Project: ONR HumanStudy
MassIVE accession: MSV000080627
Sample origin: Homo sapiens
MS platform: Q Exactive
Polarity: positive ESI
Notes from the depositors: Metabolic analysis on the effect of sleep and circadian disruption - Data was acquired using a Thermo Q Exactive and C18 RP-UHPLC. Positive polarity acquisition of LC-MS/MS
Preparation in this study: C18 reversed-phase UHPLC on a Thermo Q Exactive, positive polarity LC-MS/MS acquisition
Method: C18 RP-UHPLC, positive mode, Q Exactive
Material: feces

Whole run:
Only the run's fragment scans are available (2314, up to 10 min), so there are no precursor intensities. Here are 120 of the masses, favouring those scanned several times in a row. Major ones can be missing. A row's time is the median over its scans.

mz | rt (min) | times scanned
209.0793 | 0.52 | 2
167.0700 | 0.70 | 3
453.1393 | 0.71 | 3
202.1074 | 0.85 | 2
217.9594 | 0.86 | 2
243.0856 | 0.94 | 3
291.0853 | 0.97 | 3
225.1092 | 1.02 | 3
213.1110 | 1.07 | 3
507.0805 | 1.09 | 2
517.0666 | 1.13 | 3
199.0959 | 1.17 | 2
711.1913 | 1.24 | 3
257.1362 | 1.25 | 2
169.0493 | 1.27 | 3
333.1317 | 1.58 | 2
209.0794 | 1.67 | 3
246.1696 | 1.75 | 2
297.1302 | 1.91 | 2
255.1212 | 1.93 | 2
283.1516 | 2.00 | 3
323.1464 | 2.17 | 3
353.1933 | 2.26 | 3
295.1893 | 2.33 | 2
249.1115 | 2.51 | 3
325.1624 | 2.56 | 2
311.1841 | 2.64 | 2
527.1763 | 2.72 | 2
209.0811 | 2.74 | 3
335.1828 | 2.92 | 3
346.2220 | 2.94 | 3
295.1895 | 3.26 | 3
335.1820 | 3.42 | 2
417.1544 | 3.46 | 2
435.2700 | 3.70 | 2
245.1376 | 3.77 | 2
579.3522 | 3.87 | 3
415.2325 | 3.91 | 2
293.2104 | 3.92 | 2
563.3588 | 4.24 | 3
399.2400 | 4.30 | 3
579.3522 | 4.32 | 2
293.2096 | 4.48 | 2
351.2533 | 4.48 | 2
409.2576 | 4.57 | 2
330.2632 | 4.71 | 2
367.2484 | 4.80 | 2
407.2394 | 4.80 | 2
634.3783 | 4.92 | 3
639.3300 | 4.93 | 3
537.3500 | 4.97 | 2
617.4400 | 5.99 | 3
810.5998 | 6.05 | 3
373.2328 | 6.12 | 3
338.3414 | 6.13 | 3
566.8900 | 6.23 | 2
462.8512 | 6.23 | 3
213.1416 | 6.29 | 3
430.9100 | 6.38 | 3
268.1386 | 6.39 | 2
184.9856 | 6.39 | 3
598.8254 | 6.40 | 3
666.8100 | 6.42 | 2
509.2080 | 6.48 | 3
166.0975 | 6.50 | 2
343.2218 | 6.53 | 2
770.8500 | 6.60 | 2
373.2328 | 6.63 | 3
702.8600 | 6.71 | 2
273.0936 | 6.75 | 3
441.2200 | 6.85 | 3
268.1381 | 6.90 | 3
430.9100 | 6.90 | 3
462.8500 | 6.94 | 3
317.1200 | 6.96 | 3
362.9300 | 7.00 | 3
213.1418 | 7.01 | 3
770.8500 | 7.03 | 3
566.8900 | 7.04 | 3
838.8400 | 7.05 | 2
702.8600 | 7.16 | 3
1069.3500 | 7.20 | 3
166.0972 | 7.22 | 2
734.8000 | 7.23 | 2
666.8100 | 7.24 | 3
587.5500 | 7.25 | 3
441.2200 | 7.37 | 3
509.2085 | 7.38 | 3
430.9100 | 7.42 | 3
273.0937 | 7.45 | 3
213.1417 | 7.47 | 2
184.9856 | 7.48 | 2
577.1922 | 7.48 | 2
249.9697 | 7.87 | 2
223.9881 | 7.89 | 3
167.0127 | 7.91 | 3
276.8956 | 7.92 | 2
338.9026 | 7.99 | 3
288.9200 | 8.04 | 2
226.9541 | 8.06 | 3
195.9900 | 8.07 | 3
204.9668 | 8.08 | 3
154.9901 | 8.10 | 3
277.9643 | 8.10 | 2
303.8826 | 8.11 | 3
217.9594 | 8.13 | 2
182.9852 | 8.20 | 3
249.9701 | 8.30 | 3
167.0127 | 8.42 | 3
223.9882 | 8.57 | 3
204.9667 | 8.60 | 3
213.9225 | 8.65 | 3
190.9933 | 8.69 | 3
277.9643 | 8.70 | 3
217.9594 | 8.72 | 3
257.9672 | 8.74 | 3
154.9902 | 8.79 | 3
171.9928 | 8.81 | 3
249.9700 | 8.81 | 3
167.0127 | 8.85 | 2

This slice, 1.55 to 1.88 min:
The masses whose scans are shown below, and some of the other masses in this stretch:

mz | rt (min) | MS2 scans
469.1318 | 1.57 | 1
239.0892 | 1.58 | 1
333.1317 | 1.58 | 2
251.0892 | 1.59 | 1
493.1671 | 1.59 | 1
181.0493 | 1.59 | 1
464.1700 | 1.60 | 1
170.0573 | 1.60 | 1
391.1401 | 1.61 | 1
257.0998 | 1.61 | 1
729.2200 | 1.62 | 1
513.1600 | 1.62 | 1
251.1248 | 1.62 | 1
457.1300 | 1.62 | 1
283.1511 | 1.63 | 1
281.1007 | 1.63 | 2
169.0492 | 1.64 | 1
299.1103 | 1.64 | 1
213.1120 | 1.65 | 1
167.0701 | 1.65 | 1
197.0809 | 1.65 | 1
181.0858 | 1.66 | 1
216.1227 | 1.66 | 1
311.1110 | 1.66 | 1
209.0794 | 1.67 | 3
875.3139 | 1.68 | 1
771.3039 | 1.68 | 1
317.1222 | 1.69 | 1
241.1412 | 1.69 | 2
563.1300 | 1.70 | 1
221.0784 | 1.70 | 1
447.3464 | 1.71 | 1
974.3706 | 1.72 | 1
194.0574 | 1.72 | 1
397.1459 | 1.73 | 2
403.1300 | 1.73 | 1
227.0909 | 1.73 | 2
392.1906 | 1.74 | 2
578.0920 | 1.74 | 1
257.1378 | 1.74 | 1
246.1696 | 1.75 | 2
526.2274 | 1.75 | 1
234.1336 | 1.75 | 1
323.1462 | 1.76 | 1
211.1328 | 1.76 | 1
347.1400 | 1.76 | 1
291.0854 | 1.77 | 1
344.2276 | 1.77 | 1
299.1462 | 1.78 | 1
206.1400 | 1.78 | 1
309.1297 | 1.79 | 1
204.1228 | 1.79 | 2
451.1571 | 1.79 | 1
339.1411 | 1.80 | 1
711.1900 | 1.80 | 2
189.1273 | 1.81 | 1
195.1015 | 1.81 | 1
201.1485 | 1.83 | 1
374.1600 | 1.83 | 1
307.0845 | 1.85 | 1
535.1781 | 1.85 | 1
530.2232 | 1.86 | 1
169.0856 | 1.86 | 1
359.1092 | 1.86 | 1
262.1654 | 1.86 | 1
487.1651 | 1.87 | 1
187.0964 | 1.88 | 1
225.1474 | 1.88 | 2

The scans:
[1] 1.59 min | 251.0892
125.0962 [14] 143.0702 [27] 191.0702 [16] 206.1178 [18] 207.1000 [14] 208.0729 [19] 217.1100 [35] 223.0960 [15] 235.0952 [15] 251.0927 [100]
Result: Best ion formula, uncertain: C13H15O5+. A better scan would help confirm this.

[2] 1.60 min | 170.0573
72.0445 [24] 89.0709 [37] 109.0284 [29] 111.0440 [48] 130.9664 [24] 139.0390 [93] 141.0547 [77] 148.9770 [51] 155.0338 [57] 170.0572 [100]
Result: Small ions: 89.0709 C3H9N2O+, 72.0445 C3H6NO+.

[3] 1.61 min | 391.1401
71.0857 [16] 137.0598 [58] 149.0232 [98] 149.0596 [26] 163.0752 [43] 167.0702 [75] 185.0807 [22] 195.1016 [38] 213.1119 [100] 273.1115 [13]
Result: Best ion formula, uncertain: C20H23O8+. This spectrum alone may not be enough to confirm it. Confidence 0.58.
Peaks:
m/z 71.0857 C5H11+
m/z 137.0598 C8H9O2+
m/z 149.0232 C8H5O3+
m/z 149.0596 C9H9O2+
m/z 163.0752 C10H11O2+
m/z 167.0702 C9H11O3+
m/z 185.0807 C9H13O4+
m/z 195.1016 C11H15O3+
m/z 213.1119 C11H17O4+
m/z 273.1115 C16H17O4+

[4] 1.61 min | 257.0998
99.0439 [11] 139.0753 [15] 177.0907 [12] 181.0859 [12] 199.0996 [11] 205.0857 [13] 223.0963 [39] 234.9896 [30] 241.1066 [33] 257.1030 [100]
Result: Unassigned.

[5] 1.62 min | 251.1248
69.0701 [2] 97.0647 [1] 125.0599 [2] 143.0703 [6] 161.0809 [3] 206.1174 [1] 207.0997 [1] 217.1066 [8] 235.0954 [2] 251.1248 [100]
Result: Best ion formula, uncertain: C12H20NaO4+. Confidence 0.59.
Peaks:
m/z 69.0701 C5H9+
m/z 97.0647 C6H9O+
m/z 125.0599 C7H9O2+
m/z 143.0703 C7H11O3+
m/z 161.0809 C7H13O4+ loss of C5H7Na
m/z 207.0997 C10H16NaO3+ loss of C2H4O
m/z 235.0954 C11H16NaO4+ loss of CH4
m/z 251.1248 C12H20NaO4+ (precursor)

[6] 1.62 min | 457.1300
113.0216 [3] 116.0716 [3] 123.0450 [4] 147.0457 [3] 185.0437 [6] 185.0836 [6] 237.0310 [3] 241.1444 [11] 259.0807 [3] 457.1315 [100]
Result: Small ions: 123.0450 C7H7O2+, 116.0716 C5H10NO2+.

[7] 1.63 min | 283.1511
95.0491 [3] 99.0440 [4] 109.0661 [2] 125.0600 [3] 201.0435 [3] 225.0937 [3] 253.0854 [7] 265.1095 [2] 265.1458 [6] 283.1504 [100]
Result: Best ion formula, uncertain: C13H24NaO5+. A better scan would help confirm this.

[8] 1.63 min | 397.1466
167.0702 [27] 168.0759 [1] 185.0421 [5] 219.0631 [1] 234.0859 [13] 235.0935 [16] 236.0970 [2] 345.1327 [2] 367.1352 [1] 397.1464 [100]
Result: Tentatively Dihydrosyringin, COc1cc(CCCO)cc(OC)c1OC1OC(CO)C(O)C(O)C1O or a related isomer (C17H26O9, [M+Na]+). Confidence 0.51.
Ranked candidates for C17H26O9 [M+Na]+:
Dihydrosyringin, COc1cc(CCCO)cc(OC)c1OC1OC(CO)C(O)C(O)C1O: 0.41
something else: 0.59
Peaks:
m/z 167.0702 C9H11O3+
m/z 185.0421 C6H10NaO5+
m/z 219.0631 C10H12NaO4+
m/z 234.0859 C11H15NaO4+•
m/z 235.0935 C11H16NaO4+
m/z 367.1352 C16H24NaO8+ loss of CH2O
m/z 397.1464 C17H26NaO9+ (precursor)

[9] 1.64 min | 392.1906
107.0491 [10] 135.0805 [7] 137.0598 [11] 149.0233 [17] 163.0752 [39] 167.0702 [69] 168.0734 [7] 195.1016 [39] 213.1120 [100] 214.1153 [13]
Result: Appears at about the same time as scan 8, and the two masses fit one molecule, C17H26O9, as [M+Na]+ there and [M+NH4]+ here. Tentatively Dihydrosyringin, COc1cc(CCCO)cc(OC)c1OC1OC(CO)C(O)C(O)C1O or a related isomer (C17H26O9, [M+NH4]+). Confidence 0.62. Class: Organooxygen compounds.
Peaks:
m/z 107.0491 C7H7O+
m/z 137.0598 C8H9O2+
m/z 149.0233 C8H5O3+
m/z 163.0752 C10H11O2+
m/z 167.0702 C9H11O3+
m/z 195.1016 C11H15O3+
m/z 213.1120 C11H17O4+

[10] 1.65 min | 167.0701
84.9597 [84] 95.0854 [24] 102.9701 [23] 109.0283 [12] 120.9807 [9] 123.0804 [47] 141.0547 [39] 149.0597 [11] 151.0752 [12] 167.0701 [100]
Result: C9H11O3+; most likely C9H10O3 as [M+H]+. No structure assigned. Confidence 0.82.
Ranked candidates for C9H10O3 [M+H]+:
methyltetrahydrophthalic anhydride, CC12CC=CCC1C(=O)OC2=O: 0.07
5-cyclopropyl-2-methylfuran-3-carboxylic acid, Cc1oc(C2CC2)cc1C(=O)O: 0.03
something else: 0.90
Peaks:
m/z 95.0854 C7H11+ loss of C2O3
m/z 109.0283 C6H5O2+ loss of C3H6O
m/z 141.0547 C7H9O3+ loss of C2H2
m/z 149.0597 C9H9O2+ loss of H2O
m/z 167.0701 C9H11O3+ (precursor)

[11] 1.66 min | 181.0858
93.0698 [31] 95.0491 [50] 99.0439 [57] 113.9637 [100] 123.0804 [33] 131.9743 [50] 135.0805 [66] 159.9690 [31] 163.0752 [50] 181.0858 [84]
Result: Composition C10H13O3+; not identified further. Confidence 0.99.
Peaks:
m/z 93.0698 C7H9+ loss of C3H4O3
m/z 95.0491 C6H7O+ loss of C4H6O2
m/z 99.0439 C5H7O2+ loss of C5H6O
m/z 163.0752 C10H11O2+ loss of H2O
m/z 181.0858 C10H13O3+ (precursor)

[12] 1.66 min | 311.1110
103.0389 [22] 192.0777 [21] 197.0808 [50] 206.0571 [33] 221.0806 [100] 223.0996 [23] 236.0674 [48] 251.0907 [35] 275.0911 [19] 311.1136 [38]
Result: Composition C15H19O7+; not identified further. A better scan would help confirm this. Confidence 0.92.
Peaks:
m/z 103.0389 C4H7O3+
m/z 192.0777 C11H12O3+•
m/z 197.0808 C10H13O4+
m/z 206.0571 C11H10O4+•
m/z 221.0806 C12H13O4+ loss of C3H6O3
m/z 236.0674 C12H12O5+•
m/z 251.0907 C13H15O5+ loss of C2H4O2
m/z 275.0911 C15H15O5+ loss of 2 H2O
m/z 311.1136 C15H19O7+ (precursor)

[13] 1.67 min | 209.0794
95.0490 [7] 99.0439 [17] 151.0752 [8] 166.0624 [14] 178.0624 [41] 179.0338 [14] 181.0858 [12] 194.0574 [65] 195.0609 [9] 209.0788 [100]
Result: Formula candidates: C11H13O4+, score 0.64. Assuming C11H13O4+: assigned product ions: 181.0858 C10H13O3+, 179.0338 C9H7O4+, 151.0752 C9H11O2+, 99.0439 C5H7O2+, 95.0490 C6H7O+. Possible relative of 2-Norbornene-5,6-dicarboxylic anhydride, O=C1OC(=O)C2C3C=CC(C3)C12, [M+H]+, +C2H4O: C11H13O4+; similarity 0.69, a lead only.

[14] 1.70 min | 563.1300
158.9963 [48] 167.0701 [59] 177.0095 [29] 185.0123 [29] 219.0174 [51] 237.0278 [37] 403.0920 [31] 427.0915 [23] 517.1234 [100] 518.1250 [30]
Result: Neutral losses: CH2O2 to 517.1234.

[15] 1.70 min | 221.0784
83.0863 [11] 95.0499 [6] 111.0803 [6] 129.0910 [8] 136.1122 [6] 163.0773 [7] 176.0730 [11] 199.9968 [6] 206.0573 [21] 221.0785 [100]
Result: Composition C10H14NaO4+; not identified further. Another ion of the same compound would help confirm this.

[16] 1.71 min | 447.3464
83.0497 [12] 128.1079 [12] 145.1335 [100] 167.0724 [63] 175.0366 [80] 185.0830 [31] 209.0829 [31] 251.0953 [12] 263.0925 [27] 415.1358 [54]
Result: Small ions: 128.1079 C7H14NO+, 83.0497 C5H7O+.

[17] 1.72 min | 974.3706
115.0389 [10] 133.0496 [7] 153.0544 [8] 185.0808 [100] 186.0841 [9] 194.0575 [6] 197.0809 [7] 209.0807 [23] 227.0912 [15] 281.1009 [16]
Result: Best ion formula, uncertain: C40H64NO26+. Confidence 0.67.
Peaks:
m/z 115.0389 C5H7O3+
m/z 133.0496 C5H9O4+
m/z 153.0544 C8H9O3+
m/z 185.0808 C9H13O4+
m/z 197.0809 C10H13O4+
m/z 209.0807 C11H13O4+
m/z 227.0912 C11H15O5+
m/z 281.1009 C14H17O6+

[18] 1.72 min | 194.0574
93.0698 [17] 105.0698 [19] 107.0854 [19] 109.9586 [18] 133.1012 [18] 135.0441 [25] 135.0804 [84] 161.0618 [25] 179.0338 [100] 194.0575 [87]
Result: No confident match or formula.

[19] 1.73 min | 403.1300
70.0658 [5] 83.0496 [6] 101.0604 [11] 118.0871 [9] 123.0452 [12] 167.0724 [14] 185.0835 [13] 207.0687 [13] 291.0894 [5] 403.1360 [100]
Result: Small ions: 118.0871 C5H12NO2+, 101.0604 C5H9O2+, 70.0658 C4H8N+.

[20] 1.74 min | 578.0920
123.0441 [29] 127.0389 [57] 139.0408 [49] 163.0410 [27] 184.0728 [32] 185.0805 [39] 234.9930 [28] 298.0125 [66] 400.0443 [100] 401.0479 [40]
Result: Formula candidates: C28H20NO13+, score 0.26.

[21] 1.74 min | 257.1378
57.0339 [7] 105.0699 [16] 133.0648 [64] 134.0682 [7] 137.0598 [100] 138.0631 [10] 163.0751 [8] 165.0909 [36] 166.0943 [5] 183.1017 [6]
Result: [M+H]+ of C13H20O5; best candidate, uncertain: 2-[4-(3-Hydroxypropyl)-2-methoxyphenoxy]-1,3-propanediol, COc1cc(CCCO)ccc1OC(CO)CO. Confidence 0.63. Class: Phenol ethers.
Ranked candidates for C13H20O5 [M+H]+:
2-[4-(3-Hydroxypropyl)-2-methoxyphenoxy]-1,3-propanediol, COc1cc(CCCO)ccc1OC(CO)CO: 0.63
something else: 0.37
Peaks:
m/z 57.0339 C3H5O+
m/z 105.0699 C8H9+
m/z 133.0648 C9H9O+
m/z 137.0598 C8H9O2+
m/z 163.0751 C10H11O2+
m/z 165.0909 C10H13O2+ loss of C3H8O3
m/z 183.1017 C10H15O3+ loss of C3H6O2

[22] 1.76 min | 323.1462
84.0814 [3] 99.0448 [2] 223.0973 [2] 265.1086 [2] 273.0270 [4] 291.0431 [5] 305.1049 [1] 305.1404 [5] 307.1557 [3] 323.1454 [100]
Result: Small ions: 99.0448 C5H7O2+, 84.0814 C5H10N+.

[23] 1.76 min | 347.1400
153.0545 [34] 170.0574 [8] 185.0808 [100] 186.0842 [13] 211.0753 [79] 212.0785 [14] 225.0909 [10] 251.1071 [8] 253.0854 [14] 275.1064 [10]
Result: Formula candidates: C19H24O4P+, score 0.54. Top candidate: [M+H]+ of C19H23O4P.

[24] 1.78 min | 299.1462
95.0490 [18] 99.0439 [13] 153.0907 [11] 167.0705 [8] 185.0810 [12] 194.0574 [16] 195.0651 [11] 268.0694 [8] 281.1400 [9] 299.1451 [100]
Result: Not annotated.

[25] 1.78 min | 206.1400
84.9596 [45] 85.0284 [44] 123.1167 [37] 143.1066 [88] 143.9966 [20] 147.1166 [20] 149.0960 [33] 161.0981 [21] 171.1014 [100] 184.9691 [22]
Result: C9H20NO4+; most likely C9H16O4 as [M+NH4]+. No structure assigned. Confidence 0.85.
Peaks:
m/z 85.0284 C4H5O2+
m/z 143.1066 C8H15O2+ loss of CH5NO2
m/z 171.1014 C9H15O3+ loss of H2O + NH3

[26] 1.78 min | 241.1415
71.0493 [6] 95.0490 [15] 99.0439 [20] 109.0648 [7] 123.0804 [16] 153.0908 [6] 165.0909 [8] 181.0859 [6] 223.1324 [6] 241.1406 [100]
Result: Neutral losses: H2O to 223.1324. Formula candidates: C13H21O4+, score 0.72. Top candidate: [M+H]+ of C13H20O4. Assuming C13H21O4+: assigned product ions: 223.1324 C13H19O3+, 181.0859 C10H13O3+, 165.0909 C10H13O2+, 153.0908 C9H13O2+, 109.0648 C7H9O+, 99.0439 C5H7O2+, 95.0490 C6H7O+, 71.0493 C4H7O+.

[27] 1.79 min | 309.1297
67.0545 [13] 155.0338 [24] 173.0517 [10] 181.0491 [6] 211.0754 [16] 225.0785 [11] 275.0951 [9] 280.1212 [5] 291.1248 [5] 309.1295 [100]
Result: Small ions: 67.0545 C5H7+.

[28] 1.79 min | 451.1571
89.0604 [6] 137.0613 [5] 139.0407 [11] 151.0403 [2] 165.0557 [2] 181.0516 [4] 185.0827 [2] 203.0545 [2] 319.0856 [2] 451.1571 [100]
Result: Small ions: 89.0604 C4H9O2+.

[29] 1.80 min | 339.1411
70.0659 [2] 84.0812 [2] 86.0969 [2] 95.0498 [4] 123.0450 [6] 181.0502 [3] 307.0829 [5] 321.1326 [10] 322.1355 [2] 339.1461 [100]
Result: Small ions: 123.0450 C7H7O2+, 95.0498 C6H7O+, 86.0969 C5H12N+, 84.0812 C5H10N+, 70.0659 C4H8N+.

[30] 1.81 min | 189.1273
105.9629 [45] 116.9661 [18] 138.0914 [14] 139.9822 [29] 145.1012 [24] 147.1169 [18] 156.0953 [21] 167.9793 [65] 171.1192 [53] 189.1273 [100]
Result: Best ion formula, uncertain: C13H17O+. Much of the strong signal is not assigned to this ion.

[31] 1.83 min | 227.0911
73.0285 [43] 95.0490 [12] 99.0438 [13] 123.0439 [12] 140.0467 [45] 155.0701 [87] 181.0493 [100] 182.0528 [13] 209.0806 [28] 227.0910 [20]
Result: Tentatively COc1cc(C(=O)CCO)cc(OC)c1O or a related isomer (C11H14O5, [M+H]+). Confidence 0.51. Class: Organooxygen compounds.
Ranked candidates for C11H14O5 [M+H]+:
COc1cc(C(=O)CCO)cc(OC)c1O: 0.27
COc1cc(C(=O)CCO)cc(CO)c1O: 0.03
something else: 0.70
Peaks:
m/z 73.0285 C3H5O2+
m/z 95.0490 C6H7O+
m/z 99.0438 C5H7O2+
m/z 123.0439 C7H7O2+
m/z 140.0467 C7H8O3+•
m/z 155.0701 C8H11O3+ loss of C3H4O2
m/z 181.0493 C9H9O4+ loss of C2H6O
m/z 209.0806 C11H13O4+ loss of H2O
m/z 227.0910 C11H15O5+ (precursor)

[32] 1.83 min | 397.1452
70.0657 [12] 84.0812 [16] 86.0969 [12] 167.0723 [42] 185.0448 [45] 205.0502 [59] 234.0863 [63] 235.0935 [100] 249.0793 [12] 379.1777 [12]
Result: Neutral losses: C6H10O5 to 235.0935. Small ions: 86.0969 C5H12N+, 84.0812 C5H10N+, 70.0657 C4H8N+.

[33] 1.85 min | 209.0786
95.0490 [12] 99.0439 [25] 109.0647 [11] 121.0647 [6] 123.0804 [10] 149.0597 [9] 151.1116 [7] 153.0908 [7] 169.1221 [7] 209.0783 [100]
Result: Elutes with scan 31, and together they fit one molecule, C11H14O5, as [M+H]+ there and [M+H-H2O]+ here. From this scan alone: No confident match or formula.

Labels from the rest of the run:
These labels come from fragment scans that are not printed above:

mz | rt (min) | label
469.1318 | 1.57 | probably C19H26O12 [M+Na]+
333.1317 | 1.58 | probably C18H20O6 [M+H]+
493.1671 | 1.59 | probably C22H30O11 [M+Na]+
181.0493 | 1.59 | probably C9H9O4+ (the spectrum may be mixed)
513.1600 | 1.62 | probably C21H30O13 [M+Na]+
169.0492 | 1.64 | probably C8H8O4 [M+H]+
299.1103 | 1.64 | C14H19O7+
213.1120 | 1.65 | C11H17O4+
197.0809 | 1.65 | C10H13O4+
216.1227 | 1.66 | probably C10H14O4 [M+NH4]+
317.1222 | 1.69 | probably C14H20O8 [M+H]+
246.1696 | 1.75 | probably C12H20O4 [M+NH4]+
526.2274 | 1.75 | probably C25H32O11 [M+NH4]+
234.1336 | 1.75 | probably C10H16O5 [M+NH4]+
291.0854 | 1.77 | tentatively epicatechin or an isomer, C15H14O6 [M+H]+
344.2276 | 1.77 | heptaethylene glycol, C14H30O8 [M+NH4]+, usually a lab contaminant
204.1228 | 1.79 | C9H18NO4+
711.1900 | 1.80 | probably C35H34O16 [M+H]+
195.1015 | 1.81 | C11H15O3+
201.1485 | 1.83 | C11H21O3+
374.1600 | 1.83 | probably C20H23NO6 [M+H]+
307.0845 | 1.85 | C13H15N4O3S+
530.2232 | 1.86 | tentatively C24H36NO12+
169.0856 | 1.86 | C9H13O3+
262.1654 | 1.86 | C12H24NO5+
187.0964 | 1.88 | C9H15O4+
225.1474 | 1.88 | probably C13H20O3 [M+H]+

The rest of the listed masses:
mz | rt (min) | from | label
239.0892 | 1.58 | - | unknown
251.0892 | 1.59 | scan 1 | tentatively C13H15O5+
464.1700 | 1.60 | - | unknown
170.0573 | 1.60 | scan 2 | unknown
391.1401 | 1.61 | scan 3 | tentatively C20H23O8+
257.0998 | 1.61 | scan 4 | unknown
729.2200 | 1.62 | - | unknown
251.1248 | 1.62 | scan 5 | tentatively C12H20NaO4+
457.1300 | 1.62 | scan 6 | unknown
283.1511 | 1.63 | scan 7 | tentatively C13H24NaO5+
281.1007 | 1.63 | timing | probably [M+H-2H2O]+ of the molecule that gives 317.1222 (C14H20O8)
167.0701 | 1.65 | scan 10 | probably C9H10O3 [M+H]+
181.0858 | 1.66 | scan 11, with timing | probably [M+H-H2O]+ of the molecule that gives 216.1227 (C10H14O4)
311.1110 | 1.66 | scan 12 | probably C15H19O7+
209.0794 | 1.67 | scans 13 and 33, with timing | probably [M+H-H2O]+ of the molecule that gives 227.0909 (tentatively COc1cc(C(=O)CCO)cc(OC)c1O or an isomer)
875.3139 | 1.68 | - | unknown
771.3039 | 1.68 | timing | probably [2M+Na]+ of the molecule that gives 392.1906 (tentatively Dihydrosyringin or an isomer)
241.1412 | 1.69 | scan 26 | unknown
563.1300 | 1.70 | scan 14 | unknown
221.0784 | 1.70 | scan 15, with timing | probably [M+Na]+ of the molecule that gives 216.1227 (C10H14O4)
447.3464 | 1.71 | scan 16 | unknown
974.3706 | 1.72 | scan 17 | tentatively C40H64NO26+
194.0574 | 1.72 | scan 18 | unknown
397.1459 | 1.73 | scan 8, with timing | probably [M+Na]+ of the molecule that gives 392.1906 (tentatively Dihydrosyringin or an isomer)
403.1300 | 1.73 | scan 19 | unknown
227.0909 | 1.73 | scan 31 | tentatively COc1cc(C(=O)CCO)cc(OC)c1O or an isomer, C11H14O5 [M+H]+
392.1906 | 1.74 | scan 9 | tentatively Dihydrosyringin or an isomer, C17H26O9 [M+NH4]+
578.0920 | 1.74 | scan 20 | unknown
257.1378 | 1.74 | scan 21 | tentatively 2-[4-(3-Hydroxypropyl)-2-methoxyphenoxy]-1,3-propanediol, C13H20O5 [M+H]+
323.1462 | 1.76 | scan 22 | unknown
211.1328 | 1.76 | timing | probably [M+H-H2O]+ of the molecule that gives 246.1696 (C12H20O4)
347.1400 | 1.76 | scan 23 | unknown
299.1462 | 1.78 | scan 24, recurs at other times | unknown (perhaps background, or a peak's tail)
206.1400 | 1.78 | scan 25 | probably C9H16O4 [M+NH4]+
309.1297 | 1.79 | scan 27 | unknown
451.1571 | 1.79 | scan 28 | unknown
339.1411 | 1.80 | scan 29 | unknown
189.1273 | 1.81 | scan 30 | tentatively C13H17O+ (the spectrum may be mixed)
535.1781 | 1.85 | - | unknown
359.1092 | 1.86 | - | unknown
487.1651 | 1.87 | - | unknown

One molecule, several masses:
- At 1.66 min, 3 masses probably come from one molecule, C10H14O4: 216.1227 [M+NH4]+, 221.0784 [M+Na]+ and 181.0858 [M+H-H2O]+.
- At 1.69 min, 2 masses probably come from one molecule, C14H20O8: 317.1222 [M+H]+ and 281.1007 [M+H-2H2O]+.
- At 1.73 min, 2 masses probably come from one molecule, tentatively COc1cc(C(=O)CCO)cc(OC)c1O or an isomer (C11H14O5): 227.0909 [M+H]+ and 209.0794 [M+H-H2O]+.
- At 1.74 min, 3 masses probably come from one molecule, tentatively Dihydrosyringin or an isomer (C17H26O9): 392.1906 [M+NH4]+, 397.1459 [M+Na]+ and 771.3039 [2M+Na]+.
- At 1.75 min, 2 masses probably come from one molecule, C12H20O4: 246.1696 [M+NH4]+ and 211.1328 [M+H-H2O]+.